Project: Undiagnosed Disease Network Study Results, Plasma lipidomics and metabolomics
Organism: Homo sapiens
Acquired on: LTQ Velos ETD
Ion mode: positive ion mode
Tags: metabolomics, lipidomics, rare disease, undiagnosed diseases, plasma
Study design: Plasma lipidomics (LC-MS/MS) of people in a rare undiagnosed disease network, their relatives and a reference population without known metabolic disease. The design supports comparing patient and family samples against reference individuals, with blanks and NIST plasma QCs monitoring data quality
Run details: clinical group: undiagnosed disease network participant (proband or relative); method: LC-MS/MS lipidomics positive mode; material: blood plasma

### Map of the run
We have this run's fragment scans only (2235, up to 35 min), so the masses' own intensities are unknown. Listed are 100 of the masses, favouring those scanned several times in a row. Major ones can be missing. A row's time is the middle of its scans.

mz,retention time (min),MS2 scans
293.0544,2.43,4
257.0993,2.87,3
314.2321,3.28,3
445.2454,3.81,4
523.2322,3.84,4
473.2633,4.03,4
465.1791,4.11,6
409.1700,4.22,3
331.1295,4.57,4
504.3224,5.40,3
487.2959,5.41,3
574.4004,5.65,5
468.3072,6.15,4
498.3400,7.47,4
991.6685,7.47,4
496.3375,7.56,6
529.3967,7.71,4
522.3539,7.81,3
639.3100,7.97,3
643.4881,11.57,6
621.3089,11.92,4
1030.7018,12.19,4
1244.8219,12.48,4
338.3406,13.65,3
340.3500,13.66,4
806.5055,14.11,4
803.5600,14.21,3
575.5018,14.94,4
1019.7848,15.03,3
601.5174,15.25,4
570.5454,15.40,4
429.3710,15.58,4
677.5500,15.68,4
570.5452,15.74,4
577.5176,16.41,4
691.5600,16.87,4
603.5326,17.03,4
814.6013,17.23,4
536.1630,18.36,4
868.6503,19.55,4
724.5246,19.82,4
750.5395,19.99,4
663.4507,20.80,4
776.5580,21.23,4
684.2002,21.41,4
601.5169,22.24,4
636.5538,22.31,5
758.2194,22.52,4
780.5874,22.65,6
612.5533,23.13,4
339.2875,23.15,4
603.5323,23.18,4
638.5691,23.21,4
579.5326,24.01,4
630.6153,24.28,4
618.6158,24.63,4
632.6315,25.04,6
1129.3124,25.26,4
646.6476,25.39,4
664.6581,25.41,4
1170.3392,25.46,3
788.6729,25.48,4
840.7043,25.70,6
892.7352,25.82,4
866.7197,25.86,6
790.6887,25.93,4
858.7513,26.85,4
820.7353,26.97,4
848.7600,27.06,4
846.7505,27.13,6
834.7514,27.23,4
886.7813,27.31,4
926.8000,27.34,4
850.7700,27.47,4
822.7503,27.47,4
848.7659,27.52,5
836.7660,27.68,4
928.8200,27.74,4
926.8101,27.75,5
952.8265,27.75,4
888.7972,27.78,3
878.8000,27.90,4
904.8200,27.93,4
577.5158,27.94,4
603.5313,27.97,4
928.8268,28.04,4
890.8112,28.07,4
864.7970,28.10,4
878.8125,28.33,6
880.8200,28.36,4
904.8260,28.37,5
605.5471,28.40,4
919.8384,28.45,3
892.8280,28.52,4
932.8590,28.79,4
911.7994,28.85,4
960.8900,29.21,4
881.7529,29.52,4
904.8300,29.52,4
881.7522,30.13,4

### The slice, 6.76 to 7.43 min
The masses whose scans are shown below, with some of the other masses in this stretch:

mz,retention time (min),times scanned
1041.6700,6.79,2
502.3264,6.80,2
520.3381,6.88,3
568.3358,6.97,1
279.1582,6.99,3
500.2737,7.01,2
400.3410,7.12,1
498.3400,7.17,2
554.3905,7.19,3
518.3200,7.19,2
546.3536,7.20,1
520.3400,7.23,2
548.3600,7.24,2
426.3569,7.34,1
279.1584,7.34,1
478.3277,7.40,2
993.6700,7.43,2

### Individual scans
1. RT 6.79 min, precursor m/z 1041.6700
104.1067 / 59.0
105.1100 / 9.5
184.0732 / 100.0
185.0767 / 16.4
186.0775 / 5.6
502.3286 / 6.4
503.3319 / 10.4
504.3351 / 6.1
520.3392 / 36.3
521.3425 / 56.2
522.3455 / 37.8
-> Tentative composition C52H101N2O14P2+. The selected precursor is its M+2 isotope peak.

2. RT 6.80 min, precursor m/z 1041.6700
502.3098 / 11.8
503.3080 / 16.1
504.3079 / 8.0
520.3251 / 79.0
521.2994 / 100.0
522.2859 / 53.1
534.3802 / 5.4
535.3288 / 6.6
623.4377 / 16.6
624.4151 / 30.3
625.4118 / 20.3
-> Tentative composition C52H101N2O14P2+. The selected precursor is its M+2 isotope peak.

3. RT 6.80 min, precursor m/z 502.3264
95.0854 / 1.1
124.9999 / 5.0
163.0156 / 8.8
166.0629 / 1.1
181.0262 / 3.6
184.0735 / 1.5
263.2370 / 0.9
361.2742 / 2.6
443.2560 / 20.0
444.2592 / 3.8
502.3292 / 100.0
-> Tentative composition C26H49NO6P+.
Assigned peaks:
- 502.3292 = precursor
- 443.2560 = C23H40O6P+
- 361.2742 = C23H37O3+
- 263.2370 = C18H31O+
- 184.0735 = C5H15NO4P+
- 181.0262 = C5H10O5P+
- 166.0629 = C5H13NO3P+
- 163.0156 = C5H8O4P+
- 124.9999 = C2H6O4P+
- 95.0854 = C7H11+

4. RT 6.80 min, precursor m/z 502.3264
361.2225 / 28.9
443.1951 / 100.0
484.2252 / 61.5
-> Tentative composition C26H49NO6P+. This scan alone may not settle the call.

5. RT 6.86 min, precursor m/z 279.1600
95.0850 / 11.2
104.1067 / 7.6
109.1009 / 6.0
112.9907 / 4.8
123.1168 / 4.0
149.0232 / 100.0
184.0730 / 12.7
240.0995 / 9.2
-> C16H23O4+; most likely C16H22O4 as [M+H]+. No structure assigned. Class: Benzene and substituted derivatives.
Assigned peaks:
- 149.0232 = C8H5O3+
- 123.1168 = C9H15+
- 109.1009 = C8H13+
- 95.0850 = C7H11+

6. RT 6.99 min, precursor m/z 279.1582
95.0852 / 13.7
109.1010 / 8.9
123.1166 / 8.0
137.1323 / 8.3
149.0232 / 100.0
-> C16H23O4+; most likely C16H22O4 as [M+H]+. No structure assigned.
Assigned peaks:
- 149.0232 = C8H5O3+
- 137.1323 = C10H17+
- 123.1166 = C9H15+
- 109.1010 = C8H13+
- 95.0852 = C7H11+

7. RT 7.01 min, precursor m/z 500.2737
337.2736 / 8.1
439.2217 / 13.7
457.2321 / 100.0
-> Tentatively the lipid LPE 18:2 (C23H44NO7P, [M+Na]+).
Assigned peaks:
- 457.2321 = C21H39NaO7P+
- 439.2217 = C21H37NaO6P+
- 337.2736 = C21H37O3+

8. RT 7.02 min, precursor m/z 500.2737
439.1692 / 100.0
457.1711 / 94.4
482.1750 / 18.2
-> Composition C23H44NNaO7P+; not identified further. This scan alone may not settle the call. Some main peaks are unassigned, so the spectrum may be mixed.

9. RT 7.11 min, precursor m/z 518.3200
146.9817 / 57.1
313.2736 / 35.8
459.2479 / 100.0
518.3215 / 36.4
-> Tentatively the lipid LPC 16:0 (C24H50NO7P, [M+Na]+).
Assigned peaks:
- 518.3215 = precursor
- 459.2479 = C21H41NaO7P+
- 313.2736 = C19H37O3+
- 146.9817 = C2H5NaO4P+

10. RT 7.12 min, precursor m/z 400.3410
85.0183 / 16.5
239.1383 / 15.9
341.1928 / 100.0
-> Composition C23H46NO4+; not identified further. This scan alone may not settle the call. Some main peaks are unassigned, so the spectrum may be mixed.

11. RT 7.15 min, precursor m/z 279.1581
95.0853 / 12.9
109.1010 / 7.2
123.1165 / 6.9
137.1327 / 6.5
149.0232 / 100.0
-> Tentatively Dibutyl phthalate, CCCCOC(=O)c1ccccc1C(=O)OCCCC or a related isomer (C16H22O4, [M+H]+).
Assigned peaks:
- 149.0232 = C8H5O3+
- 137.1327 = C10H17+
- 123.1165 = C9H15+
- 109.1010 = C8H13+
- 95.0853 = C7H11+

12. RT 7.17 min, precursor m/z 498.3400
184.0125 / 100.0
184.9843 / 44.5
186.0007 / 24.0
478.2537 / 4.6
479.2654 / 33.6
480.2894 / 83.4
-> Tentative composition C27H48NO7+. This scan alone may not settle the call. Some main peaks are unassigned, so the spectrum may be mixed.

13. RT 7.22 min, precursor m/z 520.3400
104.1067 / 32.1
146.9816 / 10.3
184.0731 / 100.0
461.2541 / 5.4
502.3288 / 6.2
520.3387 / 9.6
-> Tentatively the lipid LPC 18:2 (C26H50NO7P, [M+H]+).
Assigned peaks:
- 520.3387 = precursor
- 502.3288 = C26H49NO6P+
- 184.0731 = C5H15NO4P+
- 104.1067 = C5H14NO+

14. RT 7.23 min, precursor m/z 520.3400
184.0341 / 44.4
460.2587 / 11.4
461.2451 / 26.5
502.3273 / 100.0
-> Tentatively the lipid LPC 18:2 (C26H50NO7P, [M+H]+). This scan alone may not settle the call.
Assigned peaks:
- 502.3273 = C26H49NO6P+
- 460.2587 = C23H41O7P+•

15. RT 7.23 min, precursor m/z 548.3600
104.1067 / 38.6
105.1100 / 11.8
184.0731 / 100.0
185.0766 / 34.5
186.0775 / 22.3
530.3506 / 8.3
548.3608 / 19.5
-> Tentatively the lipid LPC 20:3 (C28H52NO7P, [M+H]+). The selected precursor is its M+2 isotope peak.

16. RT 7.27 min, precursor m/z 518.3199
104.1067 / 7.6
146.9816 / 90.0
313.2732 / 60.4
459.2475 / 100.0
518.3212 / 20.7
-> Tentatively the lipid LPC 16:0 (C24H50NO7P, [M+Na]+).
Assigned peaks:
- 518.3212 = precursor
- 459.2475 = C21H41NaO7P+
- 313.2732 = C19H37O3+
- 146.9816 = C2H5NaO4P+
- 104.1067 = C5H14NO+

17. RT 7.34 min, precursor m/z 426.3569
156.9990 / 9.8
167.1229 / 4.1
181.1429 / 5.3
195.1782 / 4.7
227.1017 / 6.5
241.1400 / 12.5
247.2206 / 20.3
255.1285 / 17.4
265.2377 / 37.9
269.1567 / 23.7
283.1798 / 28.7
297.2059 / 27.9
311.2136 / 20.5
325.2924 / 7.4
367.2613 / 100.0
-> Tentative composition C25H48NO4+. This scan alone may not settle the call. Some main peaks are unassigned, so the spectrum may be mixed.

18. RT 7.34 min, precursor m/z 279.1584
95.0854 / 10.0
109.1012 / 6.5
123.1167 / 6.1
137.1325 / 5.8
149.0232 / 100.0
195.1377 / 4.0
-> C16H23O4+; most likely C16H22O4 as [M+H]+. No structure assigned.
Assigned peaks:
- 195.1377 = C12H19O2+
- 149.0232 = C8H5O3+
- 137.1325 = C10H17+
- 123.1167 = C9H15+
- 109.1012 = C8H13+
- 95.0854 = C7H11+

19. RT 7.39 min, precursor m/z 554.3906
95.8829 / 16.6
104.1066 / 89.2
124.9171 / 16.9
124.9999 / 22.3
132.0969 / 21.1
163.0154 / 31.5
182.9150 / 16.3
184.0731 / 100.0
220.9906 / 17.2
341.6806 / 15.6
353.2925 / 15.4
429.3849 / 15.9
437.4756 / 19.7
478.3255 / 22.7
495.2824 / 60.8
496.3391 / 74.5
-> Tentative composition C26H57N3O7P+. This scan alone may not settle the call.
Assigned peaks:
- 496.3391 = C24H51NO7P+
- 353.2925 = C17H42N2O3P+
- 184.0731 = C5H15NO4P+
- 163.0154 = C5H8O4P+
- 124.9999 = C2H6O4P+
- 104.1066 = C5H14NO+

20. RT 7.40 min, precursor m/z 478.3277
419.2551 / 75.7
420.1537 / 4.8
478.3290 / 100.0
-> Likely the lipid LPC 16:0 (C24H50NO7P, [M+H-H2O]+). This scan alone may not settle the call.
Assigned peaks:
- 478.3290 = precursor
- 419.2551 = C21H40O6P+

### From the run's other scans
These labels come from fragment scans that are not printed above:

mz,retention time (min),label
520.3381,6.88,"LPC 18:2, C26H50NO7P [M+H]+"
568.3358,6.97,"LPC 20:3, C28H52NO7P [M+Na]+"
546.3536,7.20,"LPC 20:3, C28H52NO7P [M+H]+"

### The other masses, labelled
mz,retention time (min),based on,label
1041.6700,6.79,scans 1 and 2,perhaps an isotope peak of C52H101N2O14P2+
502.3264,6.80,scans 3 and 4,tentatively C26H49NO6P+
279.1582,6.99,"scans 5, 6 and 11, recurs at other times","tentatively Dibutyl phthalate or an isomer, C16H22O4 [M+H]+, usually a lab contaminant (perhaps background, or a peak's tail)"
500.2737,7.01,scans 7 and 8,"tentatively LPE 18:2, C23H44NO7P [M+Na]+"
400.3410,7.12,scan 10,probably C23H46NO4+ (the spectrum may be mixed)
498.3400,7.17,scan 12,tentatively C27H48NO7+ (the spectrum may be mixed)
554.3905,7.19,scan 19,tentatively C26H57N3O7P+
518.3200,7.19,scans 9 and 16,"tentatively LPC 16:0, C24H50NO7P [M+Na]+"
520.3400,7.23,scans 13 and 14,"tentatively LPC 18:2, C26H50NO7P [M+H]+"
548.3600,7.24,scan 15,perhaps an isotope peak of C28H53NO7P+
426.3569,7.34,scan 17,tentatively C25H48NO4+ (the spectrum may be mixed)
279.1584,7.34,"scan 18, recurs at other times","probably C16H22O4 [M+H]+ (perhaps background, or a peak's tail)"
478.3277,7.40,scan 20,"likely LPC 16:0, C24H50NO7P [M+H-H2O]+"
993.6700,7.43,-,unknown